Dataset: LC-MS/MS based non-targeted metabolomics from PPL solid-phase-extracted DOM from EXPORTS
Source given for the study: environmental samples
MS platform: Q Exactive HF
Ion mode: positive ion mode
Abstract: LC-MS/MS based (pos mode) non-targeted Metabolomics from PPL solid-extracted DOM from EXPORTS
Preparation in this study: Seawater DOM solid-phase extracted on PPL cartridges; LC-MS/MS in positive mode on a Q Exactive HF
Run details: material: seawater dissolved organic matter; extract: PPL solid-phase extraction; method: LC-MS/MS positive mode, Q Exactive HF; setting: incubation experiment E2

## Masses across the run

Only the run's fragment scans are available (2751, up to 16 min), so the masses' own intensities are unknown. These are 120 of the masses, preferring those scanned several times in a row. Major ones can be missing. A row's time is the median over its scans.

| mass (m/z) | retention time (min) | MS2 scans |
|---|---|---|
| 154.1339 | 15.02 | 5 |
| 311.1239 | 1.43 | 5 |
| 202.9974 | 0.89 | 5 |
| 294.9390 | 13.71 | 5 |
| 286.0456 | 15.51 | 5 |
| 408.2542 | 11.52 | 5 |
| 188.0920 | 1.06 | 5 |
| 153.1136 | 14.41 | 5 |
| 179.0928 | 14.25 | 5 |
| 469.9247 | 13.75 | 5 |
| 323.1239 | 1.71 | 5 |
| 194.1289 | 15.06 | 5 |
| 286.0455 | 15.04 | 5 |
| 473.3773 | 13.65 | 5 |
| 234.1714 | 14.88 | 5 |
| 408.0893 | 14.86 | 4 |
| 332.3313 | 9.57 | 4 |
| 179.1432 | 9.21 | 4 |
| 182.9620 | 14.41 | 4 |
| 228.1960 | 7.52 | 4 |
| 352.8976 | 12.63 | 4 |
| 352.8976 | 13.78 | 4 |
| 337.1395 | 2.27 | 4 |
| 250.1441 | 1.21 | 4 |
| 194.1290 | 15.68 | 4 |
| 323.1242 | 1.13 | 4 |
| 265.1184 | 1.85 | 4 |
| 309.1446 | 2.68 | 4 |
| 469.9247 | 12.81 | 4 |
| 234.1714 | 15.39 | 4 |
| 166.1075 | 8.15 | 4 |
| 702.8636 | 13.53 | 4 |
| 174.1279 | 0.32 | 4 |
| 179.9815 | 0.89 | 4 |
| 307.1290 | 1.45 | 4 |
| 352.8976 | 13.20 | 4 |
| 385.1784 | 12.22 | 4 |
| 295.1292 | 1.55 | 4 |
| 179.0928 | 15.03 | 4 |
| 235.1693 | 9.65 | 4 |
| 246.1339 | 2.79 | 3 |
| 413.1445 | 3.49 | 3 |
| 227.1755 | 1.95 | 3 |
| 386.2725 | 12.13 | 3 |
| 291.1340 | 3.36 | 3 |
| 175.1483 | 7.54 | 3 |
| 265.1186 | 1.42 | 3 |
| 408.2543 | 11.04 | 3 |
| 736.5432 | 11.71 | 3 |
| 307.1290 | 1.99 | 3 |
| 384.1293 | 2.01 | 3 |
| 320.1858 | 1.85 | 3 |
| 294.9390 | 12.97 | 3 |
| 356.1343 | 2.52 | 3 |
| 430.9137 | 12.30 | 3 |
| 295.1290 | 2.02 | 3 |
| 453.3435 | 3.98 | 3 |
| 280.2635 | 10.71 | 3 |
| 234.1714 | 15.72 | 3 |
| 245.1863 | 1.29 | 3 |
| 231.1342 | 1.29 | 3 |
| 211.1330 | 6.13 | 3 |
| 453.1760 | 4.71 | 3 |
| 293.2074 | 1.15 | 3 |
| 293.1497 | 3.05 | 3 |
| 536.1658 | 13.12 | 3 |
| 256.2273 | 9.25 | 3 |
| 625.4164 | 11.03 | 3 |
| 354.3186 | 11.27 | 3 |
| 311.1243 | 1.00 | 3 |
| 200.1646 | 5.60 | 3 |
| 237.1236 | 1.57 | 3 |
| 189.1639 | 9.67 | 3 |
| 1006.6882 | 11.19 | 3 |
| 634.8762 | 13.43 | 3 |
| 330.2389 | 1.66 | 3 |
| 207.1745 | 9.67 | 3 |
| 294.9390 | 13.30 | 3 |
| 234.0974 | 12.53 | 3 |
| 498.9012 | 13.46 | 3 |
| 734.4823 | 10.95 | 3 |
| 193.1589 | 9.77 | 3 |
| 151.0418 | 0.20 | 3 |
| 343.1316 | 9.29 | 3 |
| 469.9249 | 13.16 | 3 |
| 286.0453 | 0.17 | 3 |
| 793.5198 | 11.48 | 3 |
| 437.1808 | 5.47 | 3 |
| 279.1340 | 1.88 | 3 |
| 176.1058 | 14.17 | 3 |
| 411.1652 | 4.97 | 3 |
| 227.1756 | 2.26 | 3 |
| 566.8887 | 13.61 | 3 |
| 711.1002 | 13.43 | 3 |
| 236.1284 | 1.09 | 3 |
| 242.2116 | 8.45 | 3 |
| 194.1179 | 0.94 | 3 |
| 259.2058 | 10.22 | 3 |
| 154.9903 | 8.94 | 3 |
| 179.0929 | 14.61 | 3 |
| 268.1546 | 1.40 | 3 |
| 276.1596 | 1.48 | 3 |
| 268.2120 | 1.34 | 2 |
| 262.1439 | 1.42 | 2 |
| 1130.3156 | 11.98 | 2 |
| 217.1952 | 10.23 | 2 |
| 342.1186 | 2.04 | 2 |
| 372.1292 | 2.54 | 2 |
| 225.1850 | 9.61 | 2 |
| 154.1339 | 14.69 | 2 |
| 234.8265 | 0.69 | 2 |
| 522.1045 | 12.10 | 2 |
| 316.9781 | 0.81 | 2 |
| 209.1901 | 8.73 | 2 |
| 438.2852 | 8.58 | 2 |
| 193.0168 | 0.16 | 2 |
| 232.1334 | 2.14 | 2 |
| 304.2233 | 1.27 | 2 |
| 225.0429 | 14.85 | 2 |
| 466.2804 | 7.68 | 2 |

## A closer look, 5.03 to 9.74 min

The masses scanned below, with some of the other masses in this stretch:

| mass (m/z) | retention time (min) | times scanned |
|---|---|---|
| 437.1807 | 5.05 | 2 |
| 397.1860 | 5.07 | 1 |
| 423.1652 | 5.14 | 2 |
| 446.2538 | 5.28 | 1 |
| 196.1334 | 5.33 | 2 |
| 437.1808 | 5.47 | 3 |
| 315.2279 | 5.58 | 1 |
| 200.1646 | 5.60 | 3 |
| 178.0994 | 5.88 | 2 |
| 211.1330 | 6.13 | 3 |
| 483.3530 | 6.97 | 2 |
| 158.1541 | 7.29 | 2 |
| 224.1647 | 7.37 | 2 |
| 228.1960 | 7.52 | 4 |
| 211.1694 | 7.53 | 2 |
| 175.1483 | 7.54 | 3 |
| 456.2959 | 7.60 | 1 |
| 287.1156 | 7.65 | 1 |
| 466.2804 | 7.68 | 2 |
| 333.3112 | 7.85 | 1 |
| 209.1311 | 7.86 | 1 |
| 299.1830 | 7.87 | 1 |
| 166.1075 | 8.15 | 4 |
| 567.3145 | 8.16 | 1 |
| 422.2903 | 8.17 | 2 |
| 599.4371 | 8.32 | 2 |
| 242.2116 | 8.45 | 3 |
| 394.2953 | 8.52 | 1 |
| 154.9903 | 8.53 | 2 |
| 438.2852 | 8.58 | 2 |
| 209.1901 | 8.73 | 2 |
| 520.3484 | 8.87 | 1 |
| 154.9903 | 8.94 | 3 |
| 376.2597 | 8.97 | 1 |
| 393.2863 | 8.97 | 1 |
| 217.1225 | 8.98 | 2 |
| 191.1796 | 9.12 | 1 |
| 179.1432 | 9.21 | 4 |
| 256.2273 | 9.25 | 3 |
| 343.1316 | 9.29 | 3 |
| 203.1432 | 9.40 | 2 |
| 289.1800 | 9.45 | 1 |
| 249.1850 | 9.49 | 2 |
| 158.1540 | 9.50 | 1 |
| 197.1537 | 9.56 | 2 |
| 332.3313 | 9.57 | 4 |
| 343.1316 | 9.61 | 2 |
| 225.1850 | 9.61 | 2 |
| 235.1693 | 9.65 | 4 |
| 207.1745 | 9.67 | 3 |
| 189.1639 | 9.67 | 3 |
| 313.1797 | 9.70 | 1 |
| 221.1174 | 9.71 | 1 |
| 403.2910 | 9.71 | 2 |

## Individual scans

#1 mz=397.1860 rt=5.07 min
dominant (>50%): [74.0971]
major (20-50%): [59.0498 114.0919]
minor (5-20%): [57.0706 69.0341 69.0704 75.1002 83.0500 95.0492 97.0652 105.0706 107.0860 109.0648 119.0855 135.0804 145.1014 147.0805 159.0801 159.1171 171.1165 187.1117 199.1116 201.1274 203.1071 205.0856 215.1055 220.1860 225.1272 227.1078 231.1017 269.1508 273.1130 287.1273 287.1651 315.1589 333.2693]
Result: Tentative composition C20H29O8+.
Assigned peaks:
m/z 287.1651 C18H23O3+
m/z 231.1017 C14H15O3+
m/z 205.0856 C12H13O3+
m/z 203.1071 C13H15O2+
m/z 201.1274 C14H17O+
m/z 199.1116 C14H15O+
m/z 187.1117 C13H15O+
m/z 171.1165 C13H15+
m/z 159.1171 C12H15+
m/z 159.0801 C11H11O+
m/z 147.0805 C10H11O+
m/z 145.1014 C11H13+
m/z 135.0804 C9H11O+
m/z 119.0855 C9H11+
m/z 109.0648 C7H9O+
m/z 107.0860 C8H11+
m/z 105.0706 C8H9+
m/z 97.0652 C6H9O+
m/z 95.0492 C6H7O+
m/z 83.0500 C5H7O+
m/z 69.0704 C5H9+
m/z 69.0341 C4H5O+
m/z 59.0498 C3H7O+
m/z 57.0706 C4H9+

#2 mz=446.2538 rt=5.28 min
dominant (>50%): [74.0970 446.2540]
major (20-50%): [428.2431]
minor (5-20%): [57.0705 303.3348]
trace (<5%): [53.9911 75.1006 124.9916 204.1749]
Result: By mass alone: 74.0970 C4H12N+, 57.0705 C4H9+.

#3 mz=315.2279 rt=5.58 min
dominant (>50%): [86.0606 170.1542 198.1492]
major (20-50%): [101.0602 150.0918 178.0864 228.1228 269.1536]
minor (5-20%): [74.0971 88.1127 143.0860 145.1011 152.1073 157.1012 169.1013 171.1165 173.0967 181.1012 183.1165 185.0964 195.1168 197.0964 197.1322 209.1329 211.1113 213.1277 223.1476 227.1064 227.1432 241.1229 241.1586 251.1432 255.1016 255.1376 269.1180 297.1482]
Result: Tentative composition C16H31N2O4+. This ion alone may not settle the call.
Assigned peaks:
m/z 198.1492 C11H20NO2+
m/z 197.1322 C15H17+
m/z 183.1165 C14H15+
m/z 173.0967 C12H13O+
m/z 171.1165 C13H15+
m/z 170.1542 C10H20NO+
m/z 169.1013 C13H13+
m/z 157.1012 C12H13+
m/z 152.1073 C9H14NO+
m/z 150.0918 C9H12NO+
m/z 145.1011 C11H13+
m/z 143.0860 C11H11+
m/z 101.0602 C5H9O2+
m/z 88.1127 C5H14N+
m/z 86.0606 C4H8NO+
m/z 74.0971 C4H12N+

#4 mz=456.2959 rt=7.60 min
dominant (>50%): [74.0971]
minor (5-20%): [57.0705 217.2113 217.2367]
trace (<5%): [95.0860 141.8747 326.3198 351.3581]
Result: Tentative composition C24H42NO7+. This ion alone may not settle the call.
Assigned peaks:
m/z 74.0971 C4H12N+
m/z 57.0705 C4H9+

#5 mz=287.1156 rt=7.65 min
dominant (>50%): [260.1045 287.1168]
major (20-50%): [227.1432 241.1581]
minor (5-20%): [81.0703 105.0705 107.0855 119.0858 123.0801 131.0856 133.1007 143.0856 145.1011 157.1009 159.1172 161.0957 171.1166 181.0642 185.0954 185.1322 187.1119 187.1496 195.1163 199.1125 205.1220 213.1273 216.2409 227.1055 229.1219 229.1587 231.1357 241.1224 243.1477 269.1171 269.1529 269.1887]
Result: Likely formula C17H16N2O ([M+Na]+, ion C17H16N2NaO+). This ion alone may not settle the call.
Assigned peaks:
m/z 287.1168 C17H16N2NaO+ (precursor)
m/z 260.1045 C16H15NNaO+ loss of HCN
m/z 199.1125 C14H15O+ loss of C3HN2Na
m/z 187.1119 C13H15O+
m/z 171.1166 C13H15+
m/z 161.0957 C11H13O+
m/z 157.1009 C12H13+
m/z 145.1011 C11H13+
m/z 143.0856 C11H11+
m/z 133.1007 C10H13+
m/z 131.0856 C10H11+
m/z 123.0801 C8H11O+
m/z 119.0858 C9H11+
m/z 107.0855 C8H11+
m/z 105.0705 C8H9+
m/z 81.0703 C6H9+

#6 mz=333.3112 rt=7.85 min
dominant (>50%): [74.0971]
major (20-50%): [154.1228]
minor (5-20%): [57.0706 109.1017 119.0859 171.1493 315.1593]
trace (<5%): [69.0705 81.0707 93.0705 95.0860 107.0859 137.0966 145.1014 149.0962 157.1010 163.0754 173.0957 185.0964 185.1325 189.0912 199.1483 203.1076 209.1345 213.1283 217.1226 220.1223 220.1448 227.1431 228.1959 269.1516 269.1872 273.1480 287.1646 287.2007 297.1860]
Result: By mass alone: 119.0859 C9H11+, 109.1017 C8H13+, 74.0971 C4H12N+. Ranked ion formulas (unconfirmed): C18H41N2O3+ 0.44.

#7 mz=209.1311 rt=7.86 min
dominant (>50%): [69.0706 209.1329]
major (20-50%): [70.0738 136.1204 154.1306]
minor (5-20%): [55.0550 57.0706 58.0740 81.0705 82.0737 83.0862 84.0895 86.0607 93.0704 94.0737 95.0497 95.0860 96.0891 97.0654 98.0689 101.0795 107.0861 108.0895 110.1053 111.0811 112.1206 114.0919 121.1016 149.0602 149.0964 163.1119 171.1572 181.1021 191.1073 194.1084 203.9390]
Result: By mass alone: 121.1016 C9H13+, 111.0811 C7H11O+, 107.0861 C8H11+, 95.0860 C7H11+, 93.0704 C7H9+, 86.0607 C4H8NO+, 83.0862 C6H11+, 81.0705 C6H9+, 69.0706 C5H9+.

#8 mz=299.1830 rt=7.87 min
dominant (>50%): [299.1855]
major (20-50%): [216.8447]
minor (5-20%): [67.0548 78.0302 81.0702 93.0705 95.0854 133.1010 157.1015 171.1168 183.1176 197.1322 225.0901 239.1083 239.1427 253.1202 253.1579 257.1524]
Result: By mass alone: 157.1015 C12H13+, 95.0854 C7H11+, 93.0705 C7H9+, 81.0702 C6H9+, 67.0548 C5H7+.

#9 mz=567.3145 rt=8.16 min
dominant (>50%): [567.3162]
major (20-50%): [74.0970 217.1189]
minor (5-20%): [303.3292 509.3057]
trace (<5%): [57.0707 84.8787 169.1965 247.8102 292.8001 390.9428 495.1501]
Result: Tentative composition C28H48NaO10+. This ion alone may not settle the call.

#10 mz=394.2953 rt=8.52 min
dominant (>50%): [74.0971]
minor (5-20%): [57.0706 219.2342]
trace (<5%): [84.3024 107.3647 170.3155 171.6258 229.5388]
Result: The ion is C23H40NO4+.
Assigned peaks:
m/z 74.0971 C4H12N+
m/z 57.0706 C4H9+

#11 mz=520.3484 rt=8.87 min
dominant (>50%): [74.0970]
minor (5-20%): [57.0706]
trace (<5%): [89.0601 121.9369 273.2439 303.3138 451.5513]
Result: Tentative composition C26H50NO9+.
Assigned peaks:
m/z 273.2439 C16H33O3+
m/z 57.0706 C4H9+

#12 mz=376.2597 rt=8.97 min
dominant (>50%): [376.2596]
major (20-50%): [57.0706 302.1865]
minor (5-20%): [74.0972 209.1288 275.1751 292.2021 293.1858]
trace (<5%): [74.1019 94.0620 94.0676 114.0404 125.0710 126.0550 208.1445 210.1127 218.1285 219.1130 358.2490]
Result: Likely CC(C)(C)C(=O)Nc1cc(NC(=O)C(C)(C)C)cc(NC(=O)C(C)(C)C)c1 (C21H33N3O3, [M+H]+). Class: Benzene and substituted derivatives.
Chance of each structure for C21H33N3O3 [M+H]+:
0.74 CC(C)(C)C(=O)Nc1cc(NC(=O)C(C)(C)C)cc(NC(=O)C(C)(C)C)c1
0.26 not listed
Assigned peaks:
m/z 376.2596 C21H34N3O3+ (precursor)
m/z 358.2490 C21H32N3O2+ loss of H2O
m/z 302.1865 C17H24N3O2+ loss of C4H10O
m/z 292.2021 C16H26N3O2+ loss of C5H8O
m/z 219.1130 C12H15N2O2+
m/z 218.1285 C12H16N3O+
m/z 210.1127 C11H16NO3+
m/z 209.1288 C11H17N2O2+
m/z 208.1445 C11H18N3O+
m/z 126.0550 C6H8NO2+
m/z 125.0710 C6H9N2O+
m/z 74.0972 C4H12N+
m/z 57.0706 C4H9+

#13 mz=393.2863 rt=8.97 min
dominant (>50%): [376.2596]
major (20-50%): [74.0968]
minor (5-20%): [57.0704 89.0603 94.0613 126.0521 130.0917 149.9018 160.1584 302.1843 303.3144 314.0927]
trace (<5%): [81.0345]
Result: Appears at about the same time as scan 12, and the two masses fit one molecule, C21H33N3O3, as [M+H]+ there and [M+NH4]+ here. The ion is then C21H37N4O3+.
Assigned peaks:
m/z 376.2596 C21H34N3O3+ loss of NH3
m/z 81.0345 C5H5O+
m/z 74.0968 C4H12N+
m/z 57.0704 C4H9+

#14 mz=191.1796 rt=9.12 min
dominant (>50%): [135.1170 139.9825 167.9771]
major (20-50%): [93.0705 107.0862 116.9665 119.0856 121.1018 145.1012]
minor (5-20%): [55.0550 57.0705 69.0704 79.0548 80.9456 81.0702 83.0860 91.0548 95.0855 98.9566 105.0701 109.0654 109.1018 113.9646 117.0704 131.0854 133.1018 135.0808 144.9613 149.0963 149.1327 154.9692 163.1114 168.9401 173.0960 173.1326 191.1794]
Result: The ion is C14H23+.

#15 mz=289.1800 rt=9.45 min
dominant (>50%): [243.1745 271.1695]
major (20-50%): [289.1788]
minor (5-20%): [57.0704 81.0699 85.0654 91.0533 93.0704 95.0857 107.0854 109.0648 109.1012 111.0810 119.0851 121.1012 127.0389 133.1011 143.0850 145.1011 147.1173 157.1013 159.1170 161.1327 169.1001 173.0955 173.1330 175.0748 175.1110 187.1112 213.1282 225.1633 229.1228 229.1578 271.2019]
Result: The ion is C18H25O3+. This scan alone may not settle the call.
Assigned peaks:
m/z 289.1788 C18H25O3+ (precursor)
m/z 271.1695 C18H23O2+ loss of H2O
m/z 243.1745 C17H23O+ loss of CH2O2
m/z 229.1228 C15H17O2+ loss of C3H8O
m/z 213.1282 C15H17O+ loss of C3H8O2
m/z 173.1330 C13H17+
m/z 161.1327 C12H17+
m/z 159.1170 C12H15+
m/z 157.1013 C12H13+
m/z 147.1173 C11H15+
m/z 145.1011 C11H13+
m/z 143.0850 C11H11+
m/z 133.1011 C10H13+
m/z 127.0389 C6H7O3+
m/z 121.1012 C9H13+
m/z 119.0851 C9H11+
m/z 111.0810 C7H11O+
m/z 109.1012 C8H13+
m/z 109.0648 C7H9O+
m/z 107.0854 C8H11+
m/z 95.0857 C7H11+
m/z 93.0704 C7H9+
m/z 85.0654 C5H9O+
m/z 81.0699 C6H9+
m/z 57.0704 C4H9+

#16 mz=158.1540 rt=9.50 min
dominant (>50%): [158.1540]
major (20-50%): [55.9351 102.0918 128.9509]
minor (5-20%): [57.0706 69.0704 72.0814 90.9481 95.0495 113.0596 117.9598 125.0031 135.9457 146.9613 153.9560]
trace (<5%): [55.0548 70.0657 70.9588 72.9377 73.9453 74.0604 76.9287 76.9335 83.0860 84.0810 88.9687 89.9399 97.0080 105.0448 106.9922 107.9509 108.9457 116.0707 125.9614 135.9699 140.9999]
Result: Likely formula C9H19NO ([M+H]+, ion C9H20NO+).

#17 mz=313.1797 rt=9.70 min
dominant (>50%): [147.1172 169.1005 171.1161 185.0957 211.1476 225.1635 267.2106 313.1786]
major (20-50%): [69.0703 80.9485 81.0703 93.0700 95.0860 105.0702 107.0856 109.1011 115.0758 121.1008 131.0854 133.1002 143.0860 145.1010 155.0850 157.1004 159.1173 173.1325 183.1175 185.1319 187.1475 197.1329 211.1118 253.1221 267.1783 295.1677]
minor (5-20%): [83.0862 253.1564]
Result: The ion is C20H25O3+. This scan alone may not settle the call.

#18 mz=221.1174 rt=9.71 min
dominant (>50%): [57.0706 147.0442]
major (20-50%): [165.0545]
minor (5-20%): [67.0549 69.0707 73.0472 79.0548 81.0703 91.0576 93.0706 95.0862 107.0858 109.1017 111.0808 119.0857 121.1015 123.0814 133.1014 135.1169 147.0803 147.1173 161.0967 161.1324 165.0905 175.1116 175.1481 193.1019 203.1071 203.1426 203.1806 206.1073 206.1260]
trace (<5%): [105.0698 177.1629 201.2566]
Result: Likely formula C13H16O3 ([M+H]+, ion C13H17O3+). This scan alone may not settle the call.
Assigned peaks:
m/z 203.1071 C13H15O2+ loss of H2O
m/z 175.1116 C12H15O+ loss of CH2O2
m/z 165.0545 C9H9O3+ loss of C4H8
m/z 161.0967 C11H13O+ loss of C2H4O2
m/z 147.1173 C11H15+ loss of C2H2O3
m/z 147.0803 C10H11O+ loss of C3H6O2
m/z 147.0442 C9H7O2+ loss of C4H10O
m/z 135.1169 C10H15+ loss of C3H2O3
m/z 133.1014 C10H13+ loss of C3H4O3
m/z 123.0814 C8H11O+ loss of C5H6O2
m/z 121.1015 C9H13+
m/z 119.0857 C9H11+
m/z 111.0808 C7H11O+
m/z 109.1017 C8H13+
m/z 107.0858 C8H11+
m/z 105.0698 C8H9+
m/z 95.0862 C7H11+
m/z 93.0706 C7H9+
m/z 81.0703 C6H9+
m/z 79.0548 C6H7+
m/z 69.0707 C5H9+
m/z 67.0549 C5H7+
m/z 57.0706 C4H9+

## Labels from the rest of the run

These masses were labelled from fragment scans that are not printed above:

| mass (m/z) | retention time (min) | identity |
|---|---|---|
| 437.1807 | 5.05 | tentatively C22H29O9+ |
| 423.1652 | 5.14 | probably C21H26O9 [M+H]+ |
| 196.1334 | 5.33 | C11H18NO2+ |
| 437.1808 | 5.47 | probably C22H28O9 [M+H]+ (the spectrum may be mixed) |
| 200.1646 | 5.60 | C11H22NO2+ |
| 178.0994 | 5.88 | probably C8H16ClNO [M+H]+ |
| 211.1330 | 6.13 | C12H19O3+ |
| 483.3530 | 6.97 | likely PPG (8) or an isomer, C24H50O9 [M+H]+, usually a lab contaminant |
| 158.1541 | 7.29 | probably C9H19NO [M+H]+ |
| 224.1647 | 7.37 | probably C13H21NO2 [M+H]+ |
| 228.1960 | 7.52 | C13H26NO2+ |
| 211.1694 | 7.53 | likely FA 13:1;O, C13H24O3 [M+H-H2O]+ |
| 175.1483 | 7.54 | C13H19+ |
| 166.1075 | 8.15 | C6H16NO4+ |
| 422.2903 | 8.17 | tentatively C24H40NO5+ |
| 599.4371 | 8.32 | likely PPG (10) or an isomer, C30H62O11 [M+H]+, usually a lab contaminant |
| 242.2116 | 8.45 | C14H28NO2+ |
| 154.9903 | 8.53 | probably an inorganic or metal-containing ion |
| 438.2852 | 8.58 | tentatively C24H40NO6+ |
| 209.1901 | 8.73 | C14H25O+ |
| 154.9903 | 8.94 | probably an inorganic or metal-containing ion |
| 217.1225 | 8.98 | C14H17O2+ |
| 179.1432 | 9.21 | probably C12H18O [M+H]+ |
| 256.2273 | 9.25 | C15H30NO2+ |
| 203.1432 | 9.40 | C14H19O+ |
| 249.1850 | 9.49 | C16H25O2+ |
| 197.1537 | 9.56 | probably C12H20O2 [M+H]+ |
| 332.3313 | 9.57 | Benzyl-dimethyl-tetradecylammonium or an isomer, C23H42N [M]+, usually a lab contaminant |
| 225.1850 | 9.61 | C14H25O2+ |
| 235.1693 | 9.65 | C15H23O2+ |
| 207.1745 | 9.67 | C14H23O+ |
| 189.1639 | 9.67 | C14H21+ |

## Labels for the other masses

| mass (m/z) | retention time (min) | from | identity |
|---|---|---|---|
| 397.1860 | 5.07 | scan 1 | tentatively C20H29O8+ |
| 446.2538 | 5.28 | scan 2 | not assigned |
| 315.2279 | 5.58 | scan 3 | tentatively C16H31N2O4+ |
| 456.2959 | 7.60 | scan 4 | tentatively C24H42NO7+ |
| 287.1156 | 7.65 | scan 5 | probably C17H16N2O [M+Na]+ |
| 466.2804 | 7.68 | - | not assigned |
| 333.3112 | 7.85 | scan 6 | not assigned |
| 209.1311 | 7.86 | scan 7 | not assigned |
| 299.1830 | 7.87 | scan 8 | not assigned |
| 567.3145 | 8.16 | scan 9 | tentatively C28H48NaO10+ |
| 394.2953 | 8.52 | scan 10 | C23H40NO4+ |
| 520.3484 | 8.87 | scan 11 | tentatively C26H50NO9+ |
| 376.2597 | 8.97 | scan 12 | likely CC(C)(C)C(=O)Nc1cc(NC(=O)C(C)(C)C)cc(NC(=O)C(C)(C)C)c1, C21H33N3O3 [M+H]+, usually a lab contaminant |
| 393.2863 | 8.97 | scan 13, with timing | probably [M+NH4]+ of the molecule that gives 376.2597 (C21H33N3O3), usually a lab contaminant |
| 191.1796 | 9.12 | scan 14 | probably C14H23+ |
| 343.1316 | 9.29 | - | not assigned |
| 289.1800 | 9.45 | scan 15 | probably C18H25O3+ |
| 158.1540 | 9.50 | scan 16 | probably C9H19NO [M+H]+ |
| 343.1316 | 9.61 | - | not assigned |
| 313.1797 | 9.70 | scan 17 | probably C20H25O3+ |
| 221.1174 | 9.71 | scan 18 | probably C13H16O3 [M+H]+ |
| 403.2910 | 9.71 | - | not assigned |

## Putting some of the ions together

- At 8.97 min, 2 masses probably come from one molecule, likely CC(C)(C)C(=O)Nc1cc(NC(=O)C(C)(C)C)cc(NC(=O)C(C)(C)C)c1 (C21H33N3O3), usually a lab contaminant: 376.2597 [M+H]+ and 393.2863 [M+NH4]+.